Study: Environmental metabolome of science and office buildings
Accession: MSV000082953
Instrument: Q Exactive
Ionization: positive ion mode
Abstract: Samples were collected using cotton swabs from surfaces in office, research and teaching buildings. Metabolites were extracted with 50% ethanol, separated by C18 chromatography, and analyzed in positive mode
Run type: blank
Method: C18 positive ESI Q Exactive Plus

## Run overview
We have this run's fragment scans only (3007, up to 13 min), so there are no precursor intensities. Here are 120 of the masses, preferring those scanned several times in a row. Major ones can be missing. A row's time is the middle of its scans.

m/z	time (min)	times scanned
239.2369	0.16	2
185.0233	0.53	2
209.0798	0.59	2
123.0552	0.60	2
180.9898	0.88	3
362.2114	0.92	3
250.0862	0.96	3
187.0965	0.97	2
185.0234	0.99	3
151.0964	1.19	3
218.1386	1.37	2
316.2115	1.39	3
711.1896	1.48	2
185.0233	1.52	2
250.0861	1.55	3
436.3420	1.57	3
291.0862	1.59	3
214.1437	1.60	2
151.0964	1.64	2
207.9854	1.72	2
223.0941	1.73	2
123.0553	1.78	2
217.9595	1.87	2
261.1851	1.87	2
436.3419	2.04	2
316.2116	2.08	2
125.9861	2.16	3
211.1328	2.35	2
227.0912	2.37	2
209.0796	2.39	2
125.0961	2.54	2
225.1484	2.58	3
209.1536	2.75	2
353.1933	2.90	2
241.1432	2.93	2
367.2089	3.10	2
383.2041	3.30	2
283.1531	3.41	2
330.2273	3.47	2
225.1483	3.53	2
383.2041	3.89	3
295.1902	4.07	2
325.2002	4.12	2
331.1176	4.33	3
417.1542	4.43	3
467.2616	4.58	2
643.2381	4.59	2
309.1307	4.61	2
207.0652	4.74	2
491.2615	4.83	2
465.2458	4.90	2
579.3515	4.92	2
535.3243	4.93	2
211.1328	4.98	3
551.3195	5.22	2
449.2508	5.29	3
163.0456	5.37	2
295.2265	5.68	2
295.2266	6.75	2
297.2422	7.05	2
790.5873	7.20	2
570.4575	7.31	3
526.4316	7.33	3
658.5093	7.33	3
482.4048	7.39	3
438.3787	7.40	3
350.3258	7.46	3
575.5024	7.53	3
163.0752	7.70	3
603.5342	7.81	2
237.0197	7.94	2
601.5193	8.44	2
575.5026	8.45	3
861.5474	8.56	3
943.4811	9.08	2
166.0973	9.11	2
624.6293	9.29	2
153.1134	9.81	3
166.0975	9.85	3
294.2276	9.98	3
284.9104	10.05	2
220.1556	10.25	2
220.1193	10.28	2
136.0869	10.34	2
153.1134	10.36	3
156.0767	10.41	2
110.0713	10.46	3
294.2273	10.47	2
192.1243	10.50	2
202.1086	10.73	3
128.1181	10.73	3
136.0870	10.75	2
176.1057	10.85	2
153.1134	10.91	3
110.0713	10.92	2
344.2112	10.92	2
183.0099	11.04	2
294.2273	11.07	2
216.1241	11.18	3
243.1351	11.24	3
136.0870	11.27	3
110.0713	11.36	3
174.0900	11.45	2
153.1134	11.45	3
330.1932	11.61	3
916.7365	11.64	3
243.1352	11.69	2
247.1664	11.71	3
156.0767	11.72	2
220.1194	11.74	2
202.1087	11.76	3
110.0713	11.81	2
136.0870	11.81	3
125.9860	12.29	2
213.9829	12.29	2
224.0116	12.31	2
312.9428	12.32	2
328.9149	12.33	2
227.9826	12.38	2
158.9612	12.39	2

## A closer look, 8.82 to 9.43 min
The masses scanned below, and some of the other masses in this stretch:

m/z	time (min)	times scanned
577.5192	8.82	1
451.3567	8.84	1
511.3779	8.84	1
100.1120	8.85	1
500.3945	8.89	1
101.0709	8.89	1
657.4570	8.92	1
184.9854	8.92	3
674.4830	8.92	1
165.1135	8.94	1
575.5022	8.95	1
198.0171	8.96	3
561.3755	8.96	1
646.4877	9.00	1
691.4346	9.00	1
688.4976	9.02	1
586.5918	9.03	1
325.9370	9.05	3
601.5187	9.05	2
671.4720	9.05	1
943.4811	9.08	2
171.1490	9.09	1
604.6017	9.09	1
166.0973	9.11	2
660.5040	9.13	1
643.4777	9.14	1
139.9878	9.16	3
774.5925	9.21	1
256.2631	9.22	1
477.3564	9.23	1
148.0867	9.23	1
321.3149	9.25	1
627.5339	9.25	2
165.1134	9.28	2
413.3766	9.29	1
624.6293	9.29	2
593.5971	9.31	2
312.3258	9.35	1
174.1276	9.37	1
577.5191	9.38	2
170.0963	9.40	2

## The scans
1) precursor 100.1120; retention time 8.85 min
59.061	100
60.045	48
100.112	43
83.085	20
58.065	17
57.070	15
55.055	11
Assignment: Likely formula C6H13N ([M+H]+, ion C6H14N+). Much of the strong signal is not assigned to this ion.

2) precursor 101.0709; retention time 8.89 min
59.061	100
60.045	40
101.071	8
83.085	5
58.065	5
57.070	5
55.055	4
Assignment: Ion formula probably C4H9N2O+. Estimated probability 0.88.
Fragment ions:
- m/z 58.065 C3H8N+
- m/z 59.061 C2H7N2+
- m/z 60.045 C2H6NO+
- m/z 101.071 C4H9N2O+ (precursor)

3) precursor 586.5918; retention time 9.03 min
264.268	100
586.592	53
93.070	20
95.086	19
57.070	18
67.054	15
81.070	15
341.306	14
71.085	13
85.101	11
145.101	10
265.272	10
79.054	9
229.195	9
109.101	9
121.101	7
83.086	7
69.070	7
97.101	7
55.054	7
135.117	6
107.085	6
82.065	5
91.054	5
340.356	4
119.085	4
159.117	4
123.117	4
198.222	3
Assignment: Composition C40H76NO+; not identified further. Another ion of the same compound would help confirm this. Estimated probability 0.92.
Fragment ions:
- m/z 55.054 C4H7+
- m/z 57.070 C4H9+
- m/z 67.054 C5H7+
- m/z 69.070 C5H9+
- m/z 71.085 C5H11+
- m/z 79.054 C6H7+
- m/z 81.070 C6H9+
- m/z 82.065 C5H8N+
- m/z 83.086 C6H11+
- m/z 85.101 C6H13+
- m/z 91.054 C7H7+
- m/z 93.070 C7H9+
- m/z 95.086 C7H11+
- m/z 97.101 C7H13+
- m/z 107.085 C8H11+
- m/z 109.101 C8H13+
- m/z 119.085 C9H11+
- m/z 135.117 C10H15+
- m/z 145.101 C11H13+
- m/z 229.195 C17H25+
- m/z 264.268 C18H34N+
- m/z 340.356 C22H46NO+
- m/z 586.592 C40H76NO+ (precursor)

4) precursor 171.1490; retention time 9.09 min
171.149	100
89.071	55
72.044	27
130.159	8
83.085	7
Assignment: Tentatively 3-Cyclohexyl-1,1-dimethylurea, CN(C)C(=O)NC1CCCCC1 (C9H18N2O, [M+H]+). Estimated probability 0.53.
Candidates for C9H18N2O [M+H]+, with the chance of each:
- 3-Cyclohexyl-1,1-dimethylurea, CN(C)C(=O)NC1CCCCC1: 0.53
- something else: 0.47
Fragment ions:
- m/z 72.044 C3H6NO+
- m/z 83.085 C6H11+
- m/z 89.071 C3H9N2O+
- m/z 171.149 C9H19N2O+ (precursor)

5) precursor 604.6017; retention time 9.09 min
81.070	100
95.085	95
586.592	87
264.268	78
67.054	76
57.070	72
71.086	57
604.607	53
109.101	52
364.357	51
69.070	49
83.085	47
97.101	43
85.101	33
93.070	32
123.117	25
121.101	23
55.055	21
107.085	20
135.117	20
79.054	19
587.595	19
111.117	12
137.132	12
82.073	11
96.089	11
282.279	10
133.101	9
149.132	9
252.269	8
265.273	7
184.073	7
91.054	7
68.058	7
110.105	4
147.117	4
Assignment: [M+H-H2O]+ of Cer 18:1;O2/22:0, C40H79NO3 (rule-based lipid annotation).
Fragment ions:
- m/z 55.055 C4H7+
- m/z 57.070 C4H9+
- m/z 67.054 C5H7+
- m/z 69.070 C5H9+
- m/z 71.086 C5H11+
- m/z 79.054 C6H7+
- m/z 81.070 C6H9+
- m/z 83.085 C6H11+
- m/z 85.101 C6H13+
- m/z 91.054 C7H7+
- m/z 93.070 C7H9+
- m/z 95.085 C7H11+
- m/z 97.101 C7H13+
- m/z 107.085 C8H11+
- m/z 109.101 C8H13+
- m/z 111.117 C8H15+
- m/z 123.117 C9H15+
- m/z 133.101 C10H13+
- m/z 135.117 C10H15+
- m/z 137.132 C10H17+
- m/z 147.117 C11H15+
- m/z 149.132 C11H17+
- m/z 252.269 C17H34N+
- m/z 264.268 C18H34N+
- m/z 282.279 C18H36NO+
- m/z 364.357 C24H46NO+
- m/z 586.592 C40H76NO+
- m/z 604.607 C40H78NO2+ (precursor)

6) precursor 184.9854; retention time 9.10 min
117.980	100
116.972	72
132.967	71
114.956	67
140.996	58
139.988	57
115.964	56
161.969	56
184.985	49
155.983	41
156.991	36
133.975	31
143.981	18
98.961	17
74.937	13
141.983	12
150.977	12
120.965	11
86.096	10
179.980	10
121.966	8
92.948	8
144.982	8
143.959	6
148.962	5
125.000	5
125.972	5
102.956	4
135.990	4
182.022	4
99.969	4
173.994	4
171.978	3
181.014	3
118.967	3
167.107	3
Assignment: Likely inorganic or metal-containing ion. Estimated probability 0.80.

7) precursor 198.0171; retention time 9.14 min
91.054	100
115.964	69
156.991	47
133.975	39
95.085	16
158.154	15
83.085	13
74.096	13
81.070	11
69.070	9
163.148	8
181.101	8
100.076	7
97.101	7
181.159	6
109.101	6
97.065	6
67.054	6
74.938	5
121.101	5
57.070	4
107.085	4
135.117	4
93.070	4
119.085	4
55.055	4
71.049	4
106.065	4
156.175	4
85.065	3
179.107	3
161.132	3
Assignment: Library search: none. No formula scored well.

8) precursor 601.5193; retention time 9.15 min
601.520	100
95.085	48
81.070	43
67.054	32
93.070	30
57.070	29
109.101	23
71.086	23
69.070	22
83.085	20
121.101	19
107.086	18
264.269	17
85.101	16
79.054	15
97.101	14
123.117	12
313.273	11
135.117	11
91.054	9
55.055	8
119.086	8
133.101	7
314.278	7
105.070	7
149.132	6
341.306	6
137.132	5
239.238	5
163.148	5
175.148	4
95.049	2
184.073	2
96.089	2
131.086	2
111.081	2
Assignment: Likely formula C39H70O5 ([M+H-H2O]+, ion C39H69O4+). Estimated probability 0.88. Class: Glycerolipids.
Fragment ions:
- m/z 55.055 C4H7+
- m/z 57.070 C4H9+
- m/z 67.054 C5H7+
- m/z 69.070 C5H9+
- m/z 71.086 C5H11+
- m/z 79.054 C6H7+
- m/z 81.070 C6H9+
- m/z 83.085 C6H11+
- m/z 85.101 C6H13+
- m/z 91.054 C7H7+
- m/z 93.070 C7H9+
- m/z 95.049 C6H7O+
- m/z 95.085 C7H11+
- m/z 97.101 C7H13+
- m/z 105.070 C8H9+
- m/z 107.086 C8H11+
- m/z 109.101 C8H13+
- m/z 111.081 C7H11O+
- m/z 119.086 C9H11+
- m/z 123.117 C9H15+
- m/z 131.086 C10H11+
- m/z 133.101 C10H13+
- m/z 135.117 C10H15+
- m/z 137.132 C10H17+
- m/z 149.132 C11H17+
- m/z 163.148 C12H19+
- m/z 175.148 C13H19+
- m/z 239.238 C16H31O+
- m/z 313.273 C19H37O3+
- m/z 341.306 C21H41O3+
- m/z 601.520 C39H69O4+ (precursor)

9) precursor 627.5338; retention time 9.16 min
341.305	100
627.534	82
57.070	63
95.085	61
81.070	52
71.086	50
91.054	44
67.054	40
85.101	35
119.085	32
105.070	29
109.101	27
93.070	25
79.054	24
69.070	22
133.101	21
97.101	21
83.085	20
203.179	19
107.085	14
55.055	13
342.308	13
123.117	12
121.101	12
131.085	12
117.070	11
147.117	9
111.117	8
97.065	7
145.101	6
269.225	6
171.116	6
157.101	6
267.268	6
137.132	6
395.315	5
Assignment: Ion formula probably C41H71O4+. Estimated probability 0.51.
Fragment ions:
- m/z 55.055 C4H7+
- m/z 57.070 C4H9+
- m/z 67.054 C5H7+
- m/z 69.070 C5H9+
- m/z 71.086 C5H11+
- m/z 79.054 C6H7+
- m/z 81.070 C6H9+
- m/z 83.085 C6H11+
- m/z 85.101 C6H13+
- m/z 91.054 C7H7+
- m/z 93.070 C7H9+
- m/z 95.085 C7H11+
- m/z 97.065 C6H9O+
- m/z 97.101 C7H13+
- m/z 105.070 C8H9+
- m/z 107.085 C8H11+
- m/z 109.101 C8H13+
- m/z 111.117 C8H15+
- m/z 117.070 C9H9+
- m/z 119.085 C9H11+
- m/z 123.117 C9H15+
- m/z 131.085 C10H11+
- m/z 133.101 C10H13+
- m/z 137.132 C10H17+
- m/z 145.101 C11H13+
- m/z 147.117 C11H15+
- m/z 157.101 C12H13+
- m/z 171.116 C13H15+
- m/z 203.179 C15H23+
- m/z 267.268 C18H35O+
- m/z 269.225 C20H29+
- m/z 341.305 C21H41O3+
- m/z 395.315 C24H43O4+
- m/z 627.534 C41H71O4+ (precursor)

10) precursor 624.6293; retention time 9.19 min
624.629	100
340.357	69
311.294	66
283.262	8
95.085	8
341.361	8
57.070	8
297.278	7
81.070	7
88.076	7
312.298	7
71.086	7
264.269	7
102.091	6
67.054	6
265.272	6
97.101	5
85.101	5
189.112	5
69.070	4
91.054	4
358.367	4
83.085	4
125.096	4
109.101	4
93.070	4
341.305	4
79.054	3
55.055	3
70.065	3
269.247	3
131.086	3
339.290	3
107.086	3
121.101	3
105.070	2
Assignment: Tentatively 2-[2-hydroxyethyl(octadecyl)amino]ethyl octadecanoate, CCCCCCCCCCCCCCCCCCN(CCO)CCOC(=O)CCCCCCCCCCCCCCCCC or a related isomer (C40H81NO3, [M+H]+). Estimated probability 0.66. Class: Fatty Acyls.
Fragment ions:
- m/z 55.055 C4H7+
- m/z 57.070 C4H9+
- m/z 67.054 C5H7+
- m/z 69.070 C5H9+
- m/z 71.086 C5H11+
- m/z 79.054 C6H7+
- m/z 81.070 C6H9+
- m/z 83.085 C6H11+
- m/z 85.101 C6H13+
- m/z 88.076 C4H10NO+
- m/z 91.054 C7H7+
- m/z 93.070 C7H9+
- m/z 95.085 C7H11+
- m/z 97.101 C7H13+
- m/z 102.091 C5H12NO+
- m/z 109.101 C8H13+
- m/z 125.096 C8H13O+
- m/z 264.269 C18H34N+
- m/z 283.262 C18H35O2+
- m/z 297.278 C19H37O2+
- m/z 311.294 C20H39O2+
- m/z 340.357 C22H46NO+
- m/z 341.305 C21H41O3+
- m/z 358.367 C22H48NO2+
- m/z 624.629 C40H82NO3+ (precursor)

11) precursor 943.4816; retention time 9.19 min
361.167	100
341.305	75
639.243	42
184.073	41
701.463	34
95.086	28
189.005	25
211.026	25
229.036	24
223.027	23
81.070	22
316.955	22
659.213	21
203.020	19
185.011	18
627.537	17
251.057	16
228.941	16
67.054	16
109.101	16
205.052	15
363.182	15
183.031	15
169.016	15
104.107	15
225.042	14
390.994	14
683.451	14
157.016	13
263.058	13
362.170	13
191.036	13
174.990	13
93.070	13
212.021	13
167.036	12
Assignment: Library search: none. No formula scored well. Fragments with one fitting formula: 109.101 C8H13+, 104.107 C5H14NO+, 95.086 C7H11+, 93.070 C7H9+, 81.070 C6H9+, 67.054 C5H7+.

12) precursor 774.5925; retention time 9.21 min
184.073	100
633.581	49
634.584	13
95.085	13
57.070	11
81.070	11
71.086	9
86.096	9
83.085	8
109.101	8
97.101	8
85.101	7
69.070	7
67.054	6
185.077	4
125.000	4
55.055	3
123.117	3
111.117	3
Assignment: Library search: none. No formula scored well. Fragments with one fitting formula: 109.101 C8H13+, 97.101 C7H13+, 95.085 C7H11+, 86.096 C5H12N+, 85.101 C6H13+, 83.085 C6H11+, 81.070 C6H9+, 71.086 C5H11+, 69.070 C5H9+, 67.054 C5H7+, 57.070 C4H9+.

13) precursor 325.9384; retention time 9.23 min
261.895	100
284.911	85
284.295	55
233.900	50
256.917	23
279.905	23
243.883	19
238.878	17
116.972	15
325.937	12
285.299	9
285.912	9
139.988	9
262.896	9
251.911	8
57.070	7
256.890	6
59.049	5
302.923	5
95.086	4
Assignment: Likely inorganic or metal-containing ion. Estimated probability 0.80.

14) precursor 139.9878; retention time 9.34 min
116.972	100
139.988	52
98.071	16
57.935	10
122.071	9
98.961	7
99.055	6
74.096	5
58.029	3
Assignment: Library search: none. No formula scored well.

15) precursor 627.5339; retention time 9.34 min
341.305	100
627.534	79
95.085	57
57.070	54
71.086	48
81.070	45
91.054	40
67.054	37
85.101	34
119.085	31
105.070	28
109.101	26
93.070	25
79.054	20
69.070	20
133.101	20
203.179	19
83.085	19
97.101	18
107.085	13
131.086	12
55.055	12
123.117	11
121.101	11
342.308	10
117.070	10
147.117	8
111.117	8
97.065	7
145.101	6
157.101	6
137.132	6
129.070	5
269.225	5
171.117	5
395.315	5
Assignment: Ion formula probably C41H71O4+. Estimated probability 0.51.
Fragment ions:
- m/z 55.055 C4H7+
- m/z 57.070 C4H9+
- m/z 67.054 C5H7+
- m/z 69.070 C5H9+
- m/z 71.086 C5H11+
- m/z 79.054 C6H7+
- m/z 81.070 C6H9+
- m/z 83.085 C6H11+
- m/z 85.101 C6H13+
- m/z 91.054 C7H7+
- m/z 93.070 C7H9+
- m/z 95.085 C7H11+
- m/z 97.065 C6H9O+
- m/z 97.101 C7H13+
- m/z 105.070 C8H9+
- m/z 107.085 C8H11+
- m/z 109.101 C8H13+
- m/z 111.117 C8H15+
- m/z 117.070 C9H9+
- m/z 119.085 C9H11+
- m/z 123.117 C9H15+
- m/z 129.070 C10H9+
- m/z 131.086 C10H11+
- m/z 133.101 C10H13+
- m/z 137.132 C10H17+
- m/z 145.101 C11H13+
- m/z 147.117 C11H15+
- m/z 157.101 C12H13+
- m/z 171.117 C13H15+
- m/z 203.179 C15H23+
- m/z 269.225 C20H29+
- m/z 341.305 C21H41O3+
- m/z 395.315 C24H43O4+
- m/z 627.534 C41H71O4+ (precursor)

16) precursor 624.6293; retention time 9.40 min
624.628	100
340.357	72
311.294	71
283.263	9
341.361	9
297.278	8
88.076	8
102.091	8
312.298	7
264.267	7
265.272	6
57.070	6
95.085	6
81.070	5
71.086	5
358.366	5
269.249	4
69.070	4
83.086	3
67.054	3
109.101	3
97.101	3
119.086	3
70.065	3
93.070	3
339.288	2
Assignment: Tentatively 2-[2-hydroxyethyl(octadecyl)amino]ethyl octadecanoate, CCCCCCCCCCCCCCCCCCN(CCO)CCOC(=O)CCCCCCCCCCCCCCCCC or a related isomer (C40H81NO3, [M+H]+). Estimated probability 0.67. Class: Fatty Acyls.
Fragment ions:
- m/z 57.070 C4H9+
- m/z 67.054 C5H7+
- m/z 69.070 C5H9+
- m/z 71.086 C5H11+
- m/z 81.070 C6H9+
- m/z 83.086 C6H11+
- m/z 88.076 C4H10NO+
- m/z 95.085 C7H11+
- m/z 97.101 C7H13+
- m/z 102.091 C5H12NO+
- m/z 109.101 C8H13+
- m/z 283.263 C18H35O2+
- m/z 297.278 C19H37O2+
- m/z 311.294 C20H39O2+
- m/z 340.357 C22H46NO+
- m/z 358.366 C22H48NO2+
- m/z 624.628 C40H82NO3+ (precursor)

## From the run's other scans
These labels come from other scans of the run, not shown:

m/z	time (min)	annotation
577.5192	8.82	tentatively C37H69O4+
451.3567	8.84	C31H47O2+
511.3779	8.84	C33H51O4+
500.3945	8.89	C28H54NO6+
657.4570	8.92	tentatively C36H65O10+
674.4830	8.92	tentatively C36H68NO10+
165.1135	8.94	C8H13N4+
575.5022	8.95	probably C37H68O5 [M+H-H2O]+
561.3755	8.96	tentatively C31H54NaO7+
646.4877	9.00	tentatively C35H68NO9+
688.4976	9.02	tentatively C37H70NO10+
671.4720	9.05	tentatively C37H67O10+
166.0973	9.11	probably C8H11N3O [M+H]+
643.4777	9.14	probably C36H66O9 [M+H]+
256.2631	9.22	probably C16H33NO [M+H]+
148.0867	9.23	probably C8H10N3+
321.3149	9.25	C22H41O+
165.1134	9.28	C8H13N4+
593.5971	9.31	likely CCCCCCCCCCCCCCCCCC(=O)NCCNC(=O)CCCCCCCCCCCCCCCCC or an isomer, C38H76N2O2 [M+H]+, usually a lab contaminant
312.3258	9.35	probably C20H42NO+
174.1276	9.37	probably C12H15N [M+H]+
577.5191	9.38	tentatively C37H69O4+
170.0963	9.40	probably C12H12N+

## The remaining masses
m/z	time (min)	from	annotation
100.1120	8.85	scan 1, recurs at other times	probably C6H13N [M+H]+ (the spectrum may be mixed) (perhaps background, or a peak's tail)
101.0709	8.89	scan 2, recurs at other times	tentatively C4H9N2O+ (perhaps background, or a peak's tail)
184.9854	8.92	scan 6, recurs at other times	probably an inorganic or metal-containing ion (perhaps background, or a peak's tail)
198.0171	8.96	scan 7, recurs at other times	unknown (perhaps background, or a peak's tail)
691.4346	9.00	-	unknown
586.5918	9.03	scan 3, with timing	probably [M+H-2H2O]+ of the molecule that gives 604.6017 (Cer 18:1;O2/22:0)
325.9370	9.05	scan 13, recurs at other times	probably an inorganic or metal-containing ion (perhaps background, or a peak's tail)
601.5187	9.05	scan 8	probably C39H70O5 [M+H-H2O]+
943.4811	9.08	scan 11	unknown
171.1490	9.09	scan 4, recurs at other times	tentatively 3-Cyclohexyl-1,1-dimethylurea, C9H18N2O [M+H]+ (perhaps background, or a peak's tail)
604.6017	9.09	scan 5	Cer 18:1;O2/22:0, C40H79NO3 [M+H-H2O]+
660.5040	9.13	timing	probably [M+NH4]+ of the molecule that gives 643.4777 (C36H66O9)
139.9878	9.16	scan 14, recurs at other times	unknown (perhaps background, or a peak's tail)
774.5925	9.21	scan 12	unknown
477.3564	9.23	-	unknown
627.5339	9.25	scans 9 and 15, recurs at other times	tentatively C41H71O4+ (perhaps background, or a peak's tail)
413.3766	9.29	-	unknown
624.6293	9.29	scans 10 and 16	tentatively 2-[2-hydroxyethyl(octadecyl)amino]ethyl octadecanoate or an isomer, C40H81NO3 [M+H]+, usually a lab contaminant

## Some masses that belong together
- At 9.09 min, 2 masses probably come from one molecule, Cer 18:1;O2/22:0 (C40H79NO3): 604.6017 [M+H-H2O]+ and 586.5918 [M+H-2H2O]+.
- At 9.14 min, 2 masses probably come from one molecule, C36H66O9: 643.4777 [M+H]+ and 660.5040 [M+NH4]+.